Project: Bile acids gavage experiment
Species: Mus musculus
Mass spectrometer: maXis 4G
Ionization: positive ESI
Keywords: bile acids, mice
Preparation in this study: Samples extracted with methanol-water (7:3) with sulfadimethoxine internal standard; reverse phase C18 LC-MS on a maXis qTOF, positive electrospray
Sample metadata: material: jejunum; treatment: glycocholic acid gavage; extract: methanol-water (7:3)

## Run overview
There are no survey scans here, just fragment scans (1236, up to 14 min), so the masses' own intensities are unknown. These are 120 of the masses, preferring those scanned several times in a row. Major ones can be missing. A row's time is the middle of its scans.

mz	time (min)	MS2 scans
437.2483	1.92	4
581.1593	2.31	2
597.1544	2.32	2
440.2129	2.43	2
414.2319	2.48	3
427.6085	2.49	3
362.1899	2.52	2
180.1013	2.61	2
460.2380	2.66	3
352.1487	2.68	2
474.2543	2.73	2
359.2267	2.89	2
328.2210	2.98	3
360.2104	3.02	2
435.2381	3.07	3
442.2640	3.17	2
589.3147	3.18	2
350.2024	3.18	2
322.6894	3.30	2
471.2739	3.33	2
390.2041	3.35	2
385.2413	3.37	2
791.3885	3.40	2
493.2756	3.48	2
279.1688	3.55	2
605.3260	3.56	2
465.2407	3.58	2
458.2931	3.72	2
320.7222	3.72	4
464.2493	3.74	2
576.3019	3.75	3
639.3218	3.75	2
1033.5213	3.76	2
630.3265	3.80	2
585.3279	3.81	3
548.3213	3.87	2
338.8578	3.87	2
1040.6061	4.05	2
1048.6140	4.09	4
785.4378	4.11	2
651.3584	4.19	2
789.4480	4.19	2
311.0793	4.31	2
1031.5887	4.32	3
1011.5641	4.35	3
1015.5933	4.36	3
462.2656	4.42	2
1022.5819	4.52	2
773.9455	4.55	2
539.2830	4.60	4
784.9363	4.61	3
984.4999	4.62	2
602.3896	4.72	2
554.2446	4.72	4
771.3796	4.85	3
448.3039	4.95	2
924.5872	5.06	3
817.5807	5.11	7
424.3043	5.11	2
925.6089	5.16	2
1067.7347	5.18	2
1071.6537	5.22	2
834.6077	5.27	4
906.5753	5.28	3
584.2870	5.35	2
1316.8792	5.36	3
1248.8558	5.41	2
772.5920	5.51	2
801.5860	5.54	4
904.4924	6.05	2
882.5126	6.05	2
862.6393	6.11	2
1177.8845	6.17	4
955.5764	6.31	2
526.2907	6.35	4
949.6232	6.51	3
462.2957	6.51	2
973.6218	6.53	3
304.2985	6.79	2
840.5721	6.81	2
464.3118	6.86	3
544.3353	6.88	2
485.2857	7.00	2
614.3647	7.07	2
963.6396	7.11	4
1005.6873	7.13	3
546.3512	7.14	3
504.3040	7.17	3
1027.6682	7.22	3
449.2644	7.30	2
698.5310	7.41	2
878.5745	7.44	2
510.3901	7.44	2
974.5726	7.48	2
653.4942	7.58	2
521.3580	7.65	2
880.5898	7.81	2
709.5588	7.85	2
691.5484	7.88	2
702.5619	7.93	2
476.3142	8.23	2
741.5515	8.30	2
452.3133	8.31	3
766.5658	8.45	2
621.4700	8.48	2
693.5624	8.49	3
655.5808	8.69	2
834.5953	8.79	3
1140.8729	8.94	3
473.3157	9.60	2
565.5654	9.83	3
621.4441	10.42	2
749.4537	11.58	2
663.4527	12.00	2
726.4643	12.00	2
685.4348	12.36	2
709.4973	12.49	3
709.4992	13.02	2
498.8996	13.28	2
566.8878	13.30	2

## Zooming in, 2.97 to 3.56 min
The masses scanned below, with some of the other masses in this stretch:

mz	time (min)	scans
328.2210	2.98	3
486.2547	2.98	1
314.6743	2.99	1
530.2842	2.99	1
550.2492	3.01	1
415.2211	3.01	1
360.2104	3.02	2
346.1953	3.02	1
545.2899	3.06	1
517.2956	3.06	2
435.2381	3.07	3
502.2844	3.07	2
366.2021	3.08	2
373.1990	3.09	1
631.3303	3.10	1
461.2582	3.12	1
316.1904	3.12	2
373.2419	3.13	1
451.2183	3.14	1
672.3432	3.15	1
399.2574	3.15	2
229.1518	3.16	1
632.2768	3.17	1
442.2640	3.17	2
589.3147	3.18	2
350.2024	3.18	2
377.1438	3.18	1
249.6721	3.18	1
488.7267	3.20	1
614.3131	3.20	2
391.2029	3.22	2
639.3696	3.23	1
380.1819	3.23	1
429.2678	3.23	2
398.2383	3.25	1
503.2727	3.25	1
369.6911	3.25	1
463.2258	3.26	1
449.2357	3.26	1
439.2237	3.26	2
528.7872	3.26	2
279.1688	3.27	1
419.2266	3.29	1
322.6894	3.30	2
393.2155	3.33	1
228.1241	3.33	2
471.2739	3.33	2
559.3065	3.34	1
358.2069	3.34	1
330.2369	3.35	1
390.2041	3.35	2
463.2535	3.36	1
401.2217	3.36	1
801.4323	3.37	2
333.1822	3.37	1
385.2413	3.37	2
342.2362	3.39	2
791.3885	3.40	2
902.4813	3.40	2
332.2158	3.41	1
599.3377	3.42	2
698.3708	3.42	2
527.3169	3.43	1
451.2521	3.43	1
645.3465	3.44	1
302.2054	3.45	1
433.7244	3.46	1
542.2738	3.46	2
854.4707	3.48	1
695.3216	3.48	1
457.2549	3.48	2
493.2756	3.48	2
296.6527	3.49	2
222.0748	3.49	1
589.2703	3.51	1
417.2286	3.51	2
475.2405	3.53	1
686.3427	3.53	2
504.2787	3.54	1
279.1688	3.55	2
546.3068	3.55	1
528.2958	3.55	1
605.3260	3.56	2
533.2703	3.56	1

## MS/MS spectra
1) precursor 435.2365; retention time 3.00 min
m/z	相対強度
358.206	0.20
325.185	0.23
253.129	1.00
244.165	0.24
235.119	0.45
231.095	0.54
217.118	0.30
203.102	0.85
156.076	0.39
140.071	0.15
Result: Low-mass fragments fit 156.076 C6H10N3O2+.

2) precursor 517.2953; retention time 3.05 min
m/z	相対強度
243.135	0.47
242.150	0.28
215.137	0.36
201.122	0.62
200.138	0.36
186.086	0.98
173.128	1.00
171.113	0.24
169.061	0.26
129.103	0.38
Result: Low-mass fragments fit 129.103 C6H13N2O+.

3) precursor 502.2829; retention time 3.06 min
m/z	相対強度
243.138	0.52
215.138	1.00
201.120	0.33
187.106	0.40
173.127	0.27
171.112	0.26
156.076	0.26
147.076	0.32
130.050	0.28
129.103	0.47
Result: Low-mass fragments fit 156.076 C6H10N3O2+, 147.076 C5H11N2O3+, 130.050 C5H8NO3+, 129.103 C6H13N2O+.

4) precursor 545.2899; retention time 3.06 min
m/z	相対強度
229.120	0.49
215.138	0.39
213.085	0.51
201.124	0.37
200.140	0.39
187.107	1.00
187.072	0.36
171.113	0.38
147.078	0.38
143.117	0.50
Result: No annotation.

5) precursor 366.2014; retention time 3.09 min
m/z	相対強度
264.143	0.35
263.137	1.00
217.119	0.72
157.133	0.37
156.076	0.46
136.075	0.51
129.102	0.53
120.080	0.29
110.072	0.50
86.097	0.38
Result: Best ion formula, uncertain: C18H28N3O5+. This scan alone may not settle the call. Confidence 0.82.
Peak assignments: 86.097 C5H12N+; 120.080 C8H10N+; 129.102 C6H13N2O+; 156.076 C6H10N3O2+; 157.133 C8H17N2O+; 217.119 C9H17N2O4+
Structure candidates for C18H27N3O5 [M+H]+, most likely first: Leu-Ala-Tyr, CC(C)CC(N)C(=O)NC(C)C(=O)NC(Cc1ccc(O)cc1)C(=O)O (0.07); Ile-Ala-Tyr, CCC(C)C(N)C(=O)NC(C)C(=O)NC(Cc1ccc(O)cc1)C(=O)O (0.07); Ala-Leu-Tyr, CC(C)CC(NC(=O)C(C)N)C(=O)NC(Cc1ccc(O)cc1)C(=O)O (0.05); Ala-Ile-Tyr, CCC(C)C(NC(=O)C(C)N)C(=O)NC(Cc1ccc(O)cc1)C(=O)O (0.04); Tyr-Ala-Ile, CCC(C)C(NC(=O)C(C)NC(=O)C(N)Cc1ccc(O)cc1)C(=O)O (0.03); other (0.74)

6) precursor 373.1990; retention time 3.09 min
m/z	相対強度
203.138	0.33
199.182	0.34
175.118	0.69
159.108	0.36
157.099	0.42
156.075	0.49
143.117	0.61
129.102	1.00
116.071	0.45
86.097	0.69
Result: Low-mass fragments fit 116.071 C5H10NO2+.

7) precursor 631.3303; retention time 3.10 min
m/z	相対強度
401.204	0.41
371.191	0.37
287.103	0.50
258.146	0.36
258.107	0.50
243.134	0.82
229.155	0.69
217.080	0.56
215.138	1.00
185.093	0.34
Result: Likely formula C27H46N6O11 ([M+H]+, ion C27H47N6O11+). This scan alone may not settle the call. Confidence 0.73.
Peak assignments: 185.093 C8H13N2O3+; 215.138 C10H19N2O3+; 217.080 C6H11N5O4+•; 229.155 C11H21N2O3+; 258.146 C11H20N3O4+

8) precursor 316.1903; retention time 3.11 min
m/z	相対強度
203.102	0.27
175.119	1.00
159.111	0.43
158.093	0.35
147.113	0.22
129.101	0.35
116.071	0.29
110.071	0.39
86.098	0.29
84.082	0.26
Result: Low-mass fragments fit 116.071 C5H10NO2+, 110.071 C5H8N3+, 84.082 C5H10N+.

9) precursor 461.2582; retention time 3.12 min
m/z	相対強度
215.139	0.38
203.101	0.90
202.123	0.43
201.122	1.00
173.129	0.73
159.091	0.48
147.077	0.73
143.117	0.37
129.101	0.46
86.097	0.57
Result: Likely formula C20H36N4O8 ([M+H]+, ion C20H37N4O8+). This scan alone may not settle the call. Confidence 0.76.
Peak assignments: 86.097 C5H12N+; 143.117 C7H15N2O+; 147.077 C5H11N2O3+; 159.091 C10H11N2+; 173.129 C8H17N2O2+; 215.139 C10H19N2O3+
Structure candidates for C20H36N4O8 [M+H]+, most likely first: CC(C)CC(NC(=O)C(NC(=O)C(NC(=O)C(N)CCC(=O)O)C(C)C)C(C)O)C(=O)O (in silico) (0.06); CCC(C)C(NC(=O)C(NC(=O)C(NC(=O)C(N)CCC(=O)O)C(C)C)C(C)O)C(=O)O (in silico) (0.04); other (0.90)

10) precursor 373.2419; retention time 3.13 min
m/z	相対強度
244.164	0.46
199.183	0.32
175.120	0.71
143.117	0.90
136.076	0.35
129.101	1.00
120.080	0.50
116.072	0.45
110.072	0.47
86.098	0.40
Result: Likely formula C17H32N4O5 ([M+H]+, ion C17H33N4O5+). This scan alone may not settle the call. Confidence 0.91.
Peak assignments: 110.072 C5H8N3+; 136.076 C8H10NO+; 143.117 C7H15N2O+; 244.164 C11H22N3O3+

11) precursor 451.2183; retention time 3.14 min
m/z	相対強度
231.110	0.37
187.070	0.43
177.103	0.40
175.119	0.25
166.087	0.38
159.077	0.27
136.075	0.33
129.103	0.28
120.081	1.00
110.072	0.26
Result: Likely formula C21H30N4O7 ([M+H]+, ion C21H31N4O7+). Confidence 0.77.
Peak assignments: 110.072 C5H8N3+; 120.081 C8H10N+; 129.103 C6H13N2O+; 136.075 C6H8N4+•; 159.077 C6H11N2O3+; 166.087 C9H12NO2+; 175.119 C6H15N4O2+; 177.103 C10H13N2O+; 231.110 C8H15N4O4+

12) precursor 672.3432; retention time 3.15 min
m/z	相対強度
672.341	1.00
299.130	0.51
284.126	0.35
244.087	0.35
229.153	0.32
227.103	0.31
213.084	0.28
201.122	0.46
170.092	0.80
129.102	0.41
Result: Unassigned.

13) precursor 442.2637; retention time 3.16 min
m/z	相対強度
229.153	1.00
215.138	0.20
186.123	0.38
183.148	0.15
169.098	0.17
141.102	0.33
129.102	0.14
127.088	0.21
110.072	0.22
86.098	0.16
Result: Likely formula C20H35N5O6 ([M+H]+, ion C20H36N5O6+). Confidence 0.89.
Peak assignments: 110.072 C5H8N3+; 127.088 C6H11N2O+; 129.102 C6H13N2O+; 141.102 C7H13N2O+; 169.098 C8H13N2O2+; 183.148 C10H19N2O+; 186.123 C8H16N3O2+
Structure candidates for C20H35N5O6 [M+H]+, most likely first: CCC(C)C(NC(=O)C1CCCN1C(=O)C(NC(=O)C(N)CC(N)=O)C(C)C)C(=O)O (in silico) (0.11); CC(C)CC(NC(=O)C1CCCN1C(=O)C(NC(=O)C(N)CC(N)=O)C(C)C)C(=O)O (in silico) (0.07); other (0.82)

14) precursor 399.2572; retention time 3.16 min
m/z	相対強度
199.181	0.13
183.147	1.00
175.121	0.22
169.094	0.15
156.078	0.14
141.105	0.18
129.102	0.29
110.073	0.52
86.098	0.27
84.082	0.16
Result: Best ion formula, uncertain: C19H35N4O5+. This scan alone may not settle the call.

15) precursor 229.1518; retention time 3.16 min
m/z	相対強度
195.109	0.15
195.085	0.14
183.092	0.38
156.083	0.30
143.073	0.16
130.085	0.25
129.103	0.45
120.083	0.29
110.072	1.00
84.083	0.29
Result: Unassigned.

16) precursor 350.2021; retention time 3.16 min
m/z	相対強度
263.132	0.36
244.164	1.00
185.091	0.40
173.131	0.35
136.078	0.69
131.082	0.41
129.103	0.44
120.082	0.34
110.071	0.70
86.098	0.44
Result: Low-mass fragments fit 129.103 C6H13N2O+.

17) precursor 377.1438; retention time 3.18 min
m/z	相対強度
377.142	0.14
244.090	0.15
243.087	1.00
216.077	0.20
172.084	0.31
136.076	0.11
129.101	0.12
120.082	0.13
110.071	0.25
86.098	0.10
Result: [M+H]+ of C17H20N4O6; best candidate, uncertain: Riboflavin, Cc1cc2nc3c(=O)[nH]c(=O)nc-3n(CC(O)C(O)C(O)CO)c2cc1C. Confidence 0.61. Likely class: Pteridines and derivatives.
Peak assignments: 110.071 C5H8N3+; 120.082 C8H10N+; 136.076 C8H10NO+; 216.077 C11H10N3O2+; 377.142 precursor
Structure candidates for C17H20N4O6 [M+H]+, most likely first: Riboflavin, Cc1cc2nc3c(=O)[nH]c(=O)nc-3n(CC(O)C(O)C(O)CO)c2cc1C (0.61); Cc1cc2nc(-c3nnco3)c(=O)n(CC(O)C(O)C(O)CO)c2cc1C (0.08); Cc1cc2nc3[nH]c(=O)n(CC(O)C(O)C(O)CO)c(=O)c3nc2cc1C (0.07); Cc1cccc2c1nc1c(=O)n(C)c(=O)nc-1n2CC(O)C(O)C(O)CO (0.04); other (0.20)

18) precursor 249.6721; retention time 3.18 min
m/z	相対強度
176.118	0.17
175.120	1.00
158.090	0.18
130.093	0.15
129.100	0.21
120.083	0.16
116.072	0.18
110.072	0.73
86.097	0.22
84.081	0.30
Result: Unknown.

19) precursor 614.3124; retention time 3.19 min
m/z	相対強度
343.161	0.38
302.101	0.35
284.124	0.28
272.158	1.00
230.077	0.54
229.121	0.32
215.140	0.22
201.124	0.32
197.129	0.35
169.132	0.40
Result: Likely formula C26H43N7O10 ([M+H]+, ion C26H44N7O10+). This scan alone may not settle the call. Confidence 0.79.
Peak assignments: 197.129 C10H17N2O2+; 201.124 C9H17N2O3+; 215.140 C10H19N2O3+; 229.121 C11H13N6+; 230.077 C8H12N3O5+; 272.158 C7H22N5O6+; 284.124 C12H18N3O5+

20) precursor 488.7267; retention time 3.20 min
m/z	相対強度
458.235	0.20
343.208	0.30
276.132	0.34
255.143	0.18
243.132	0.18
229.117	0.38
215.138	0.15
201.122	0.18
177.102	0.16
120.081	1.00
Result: Low-mass fragments fit 120.081 C8H10N+.

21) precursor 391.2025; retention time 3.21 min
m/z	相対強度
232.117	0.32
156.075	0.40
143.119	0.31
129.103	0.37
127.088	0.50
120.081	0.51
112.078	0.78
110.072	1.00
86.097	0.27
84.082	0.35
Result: Low-mass fragments fit 143.119 C7H15N2O+, 129.103 C6H13N2O+, 120.081 C8H10N+, 84.082 C5H10N+.

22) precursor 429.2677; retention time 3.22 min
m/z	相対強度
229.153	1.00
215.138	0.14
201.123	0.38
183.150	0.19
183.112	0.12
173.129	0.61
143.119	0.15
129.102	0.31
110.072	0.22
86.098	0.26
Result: Likely formula C20H36N4O6 ([M+H]+, ion C20H37N4O6+). Confidence 0.81.
Peak assignments: 110.072 C5H8N3+; 129.102 C6H13N2O+; 173.129 C8H17N2O2+; 183.112 C9H15N2O2+; 183.150 C10H19N2O+; 201.123 C9H17N2O3+; 215.138 C10H19N2O3+

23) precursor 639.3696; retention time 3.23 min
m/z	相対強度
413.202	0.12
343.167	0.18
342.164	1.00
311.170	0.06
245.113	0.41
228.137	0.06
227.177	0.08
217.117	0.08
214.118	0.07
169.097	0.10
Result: Likely formula C30H50N6O9 ([M+H]+, ion C30H51N6O9+). Confidence 0.94.
Peak assignments: 169.097 C8H13N2O2+; 214.118 C9H16N3O3+; 245.113 C10H17N2O5+; 413.202 C18H29N4O7+

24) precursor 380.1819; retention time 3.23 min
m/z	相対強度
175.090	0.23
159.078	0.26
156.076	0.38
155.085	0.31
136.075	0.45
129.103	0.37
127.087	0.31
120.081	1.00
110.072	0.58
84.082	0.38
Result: Best ion formula, uncertain: C18H26N3O6+. This scan alone may not settle the call. Confidence 0.74.
Peak assignments: 120.081 C8H10N+; 127.087 C6H11N2O+; 136.075 C8H10NO+; 155.085 C12H11+
Structure candidates for C18H25N3O6 [M+H]+, most likely first: Val-Asp-Phe, CC(C)C(N)C(=O)NC(CC(=O)O)C(=O)NC(Cc1ccccc1)C(=O)O (0.10); Asp-Val-Phe, CC(C)C(NC(=O)C(N)CC(=O)O)C(=O)NC(Cc1ccccc1)C(=O)O (0.05); other (0.85)

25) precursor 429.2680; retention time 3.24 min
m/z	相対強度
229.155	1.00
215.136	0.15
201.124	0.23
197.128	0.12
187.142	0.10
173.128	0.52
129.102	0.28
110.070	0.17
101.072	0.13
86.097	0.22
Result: Likely formula C20H36N4O6 ([M+H]+, ion C20H37N4O6+). Confidence 0.95.
Peak assignments: 86.097 C5H12N+; 129.102 C6H13N2O+; 173.128 C8H17N2O2+; 197.128 C10H17N2O2+; 201.124 C9H17N2O3+; 229.155 C11H21N2O3+

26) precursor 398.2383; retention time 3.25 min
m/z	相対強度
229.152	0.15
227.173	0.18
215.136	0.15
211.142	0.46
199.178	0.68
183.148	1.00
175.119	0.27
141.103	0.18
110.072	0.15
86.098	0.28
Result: Low-mass fragments fit 141.103 C7H13N2O+.

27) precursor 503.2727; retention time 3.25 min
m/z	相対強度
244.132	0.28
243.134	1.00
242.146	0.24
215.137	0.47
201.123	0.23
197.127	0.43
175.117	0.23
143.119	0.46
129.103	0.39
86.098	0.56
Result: Low-mass fragments fit 143.119 C7H15N2O+.

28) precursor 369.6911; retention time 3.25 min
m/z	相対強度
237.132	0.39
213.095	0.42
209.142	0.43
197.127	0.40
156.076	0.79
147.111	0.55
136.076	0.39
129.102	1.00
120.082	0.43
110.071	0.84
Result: Low-mass fragments fit 156.076 C6H10N3O2+, 136.076 C8H10NO+, 110.071 C5H8N3+.

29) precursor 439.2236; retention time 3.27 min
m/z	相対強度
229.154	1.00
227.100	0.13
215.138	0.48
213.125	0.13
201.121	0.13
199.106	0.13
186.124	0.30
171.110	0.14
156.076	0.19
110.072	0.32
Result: Low-mass fragments fit 156.076 C6H10N3O2+.

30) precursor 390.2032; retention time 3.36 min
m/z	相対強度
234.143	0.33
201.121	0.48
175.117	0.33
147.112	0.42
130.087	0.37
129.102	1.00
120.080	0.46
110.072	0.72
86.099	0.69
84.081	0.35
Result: Low-mass fragments fit 130.087 C6H12NO2+, 120.080 C8H10N+, 84.081 C5H10N+.

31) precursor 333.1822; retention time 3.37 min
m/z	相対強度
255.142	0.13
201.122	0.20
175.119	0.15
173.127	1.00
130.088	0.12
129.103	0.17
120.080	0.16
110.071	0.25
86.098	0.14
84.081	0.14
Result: Low-mass fragments fit 129.103 C6H13N2O+, 84.081 C5H10N+.

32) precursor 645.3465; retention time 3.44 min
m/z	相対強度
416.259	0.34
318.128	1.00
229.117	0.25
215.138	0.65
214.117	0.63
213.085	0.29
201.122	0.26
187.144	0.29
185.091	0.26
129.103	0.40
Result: Low-mass fragments fit 129.103 C6H13N2O+.

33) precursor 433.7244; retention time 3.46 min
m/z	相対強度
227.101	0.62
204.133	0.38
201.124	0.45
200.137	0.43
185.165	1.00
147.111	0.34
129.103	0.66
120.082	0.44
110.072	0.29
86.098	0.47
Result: Low-mass fragments fit 129.103 C6H13N2O+.

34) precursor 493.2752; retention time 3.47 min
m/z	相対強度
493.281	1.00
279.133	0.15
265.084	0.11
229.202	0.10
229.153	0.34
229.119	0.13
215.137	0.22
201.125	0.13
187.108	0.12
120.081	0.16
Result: Low-mass fragments fit 120.081 C8H10N+.

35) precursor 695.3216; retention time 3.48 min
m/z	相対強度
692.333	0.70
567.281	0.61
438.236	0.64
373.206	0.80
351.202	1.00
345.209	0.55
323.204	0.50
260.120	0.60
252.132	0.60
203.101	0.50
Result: Unassigned.

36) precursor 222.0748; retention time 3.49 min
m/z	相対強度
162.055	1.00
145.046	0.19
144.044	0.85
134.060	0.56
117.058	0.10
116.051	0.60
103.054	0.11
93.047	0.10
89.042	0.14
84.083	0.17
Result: Best ion formula, uncertain: C11H12NO4+. This spectrum alone may not be enough to confirm it. Confidence 0.53.
Peak assignments: 103.054 C8H7+; 134.060 C8H8NO+ (loss of C3H4O3); 144.044 C9H6NO+ (loss of C2H6O3); 162.055 C9H8NO2+ (loss of C2H4O2)
Structure candidates for C11H11NO4 [M+H]+, most likely first: 3,5-dihydroxy-3-(2-oxopropyl)-1H-indol-2-one, CC(=O)CC1(O)C(=O)Nc2ccc(O)cc21 (0.10); Methyl 5-hydroxyoxindole-3-acetate, COC(=O)CC1C(=O)Nc2ccc(O)cc21 (0.07); other (0.83)

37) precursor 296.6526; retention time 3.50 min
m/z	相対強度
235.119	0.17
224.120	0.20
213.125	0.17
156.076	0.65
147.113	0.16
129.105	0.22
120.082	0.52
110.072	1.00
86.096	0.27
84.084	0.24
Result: Low-mass fragments fit 86.096 C5H12N+.

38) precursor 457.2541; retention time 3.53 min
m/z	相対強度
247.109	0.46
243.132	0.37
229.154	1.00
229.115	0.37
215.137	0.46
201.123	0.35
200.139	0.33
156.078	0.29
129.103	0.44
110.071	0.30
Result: Low-mass fragments fit 129.103 C6H13N2O+, 110.071 C5H8N3+.

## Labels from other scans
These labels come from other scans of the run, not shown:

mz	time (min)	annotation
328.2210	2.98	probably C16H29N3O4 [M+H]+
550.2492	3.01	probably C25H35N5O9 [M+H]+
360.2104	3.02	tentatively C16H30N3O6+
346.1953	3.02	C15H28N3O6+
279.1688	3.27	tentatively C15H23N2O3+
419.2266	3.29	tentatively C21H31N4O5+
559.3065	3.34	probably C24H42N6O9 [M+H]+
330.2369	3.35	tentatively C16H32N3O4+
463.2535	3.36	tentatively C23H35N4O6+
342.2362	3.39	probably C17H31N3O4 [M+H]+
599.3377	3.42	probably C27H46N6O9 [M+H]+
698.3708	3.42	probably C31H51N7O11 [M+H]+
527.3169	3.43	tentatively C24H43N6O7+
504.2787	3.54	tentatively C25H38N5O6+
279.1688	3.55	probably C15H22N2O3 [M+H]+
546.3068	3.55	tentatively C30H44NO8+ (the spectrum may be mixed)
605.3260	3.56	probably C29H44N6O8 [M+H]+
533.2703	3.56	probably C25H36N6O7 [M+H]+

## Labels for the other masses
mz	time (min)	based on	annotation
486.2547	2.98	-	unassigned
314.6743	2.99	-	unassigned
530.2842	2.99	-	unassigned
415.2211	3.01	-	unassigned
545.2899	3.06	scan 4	unassigned
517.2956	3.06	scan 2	unassigned
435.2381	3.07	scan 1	unassigned
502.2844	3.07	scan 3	unassigned
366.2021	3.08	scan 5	tentatively C18H28N3O5+
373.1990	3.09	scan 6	unassigned
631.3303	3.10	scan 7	probably C27H46N6O11 [M+H]+
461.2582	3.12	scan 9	probably C20H36N4O8 [M+H]+
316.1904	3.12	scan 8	unassigned
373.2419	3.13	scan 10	probably C17H32N4O5 [M+H]+
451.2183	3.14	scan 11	probably C21H30N4O7 [M+H]+
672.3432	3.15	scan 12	unassigned
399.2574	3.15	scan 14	tentatively C19H35N4O5+
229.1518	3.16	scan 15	unassigned
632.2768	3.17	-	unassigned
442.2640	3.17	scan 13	probably C20H35N5O6 [M+H]+
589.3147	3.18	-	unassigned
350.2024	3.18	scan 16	unassigned
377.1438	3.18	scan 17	tentatively Riboflavin, C17H20N4O6 [M+H]+
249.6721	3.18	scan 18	unassigned
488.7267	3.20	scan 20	unassigned
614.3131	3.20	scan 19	probably C26H43N7O10 [M+H]+
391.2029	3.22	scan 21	unassigned
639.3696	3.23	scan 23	probably C30H50N6O9 [M+H]+
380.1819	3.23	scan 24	tentatively C18H26N3O6+
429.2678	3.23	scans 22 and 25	probably C20H36N4O6 [M+H]+
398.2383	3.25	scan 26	unassigned
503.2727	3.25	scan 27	unassigned
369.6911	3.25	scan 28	unassigned
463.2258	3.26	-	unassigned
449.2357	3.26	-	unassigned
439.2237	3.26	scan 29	unassigned
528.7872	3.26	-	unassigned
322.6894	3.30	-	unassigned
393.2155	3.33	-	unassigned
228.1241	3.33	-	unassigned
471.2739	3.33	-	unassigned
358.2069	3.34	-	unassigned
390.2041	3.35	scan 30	unassigned
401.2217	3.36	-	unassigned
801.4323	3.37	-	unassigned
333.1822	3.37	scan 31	unassigned
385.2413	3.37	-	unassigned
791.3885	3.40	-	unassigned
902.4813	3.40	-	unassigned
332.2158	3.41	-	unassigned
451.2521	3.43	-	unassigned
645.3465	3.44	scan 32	unassigned
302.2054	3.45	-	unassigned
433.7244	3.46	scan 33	unassigned
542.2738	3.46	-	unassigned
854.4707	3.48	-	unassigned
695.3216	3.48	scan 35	unassigned
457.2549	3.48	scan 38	unassigned
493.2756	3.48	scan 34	unassigned
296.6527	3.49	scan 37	unassigned
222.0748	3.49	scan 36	tentatively C11H12NO4+
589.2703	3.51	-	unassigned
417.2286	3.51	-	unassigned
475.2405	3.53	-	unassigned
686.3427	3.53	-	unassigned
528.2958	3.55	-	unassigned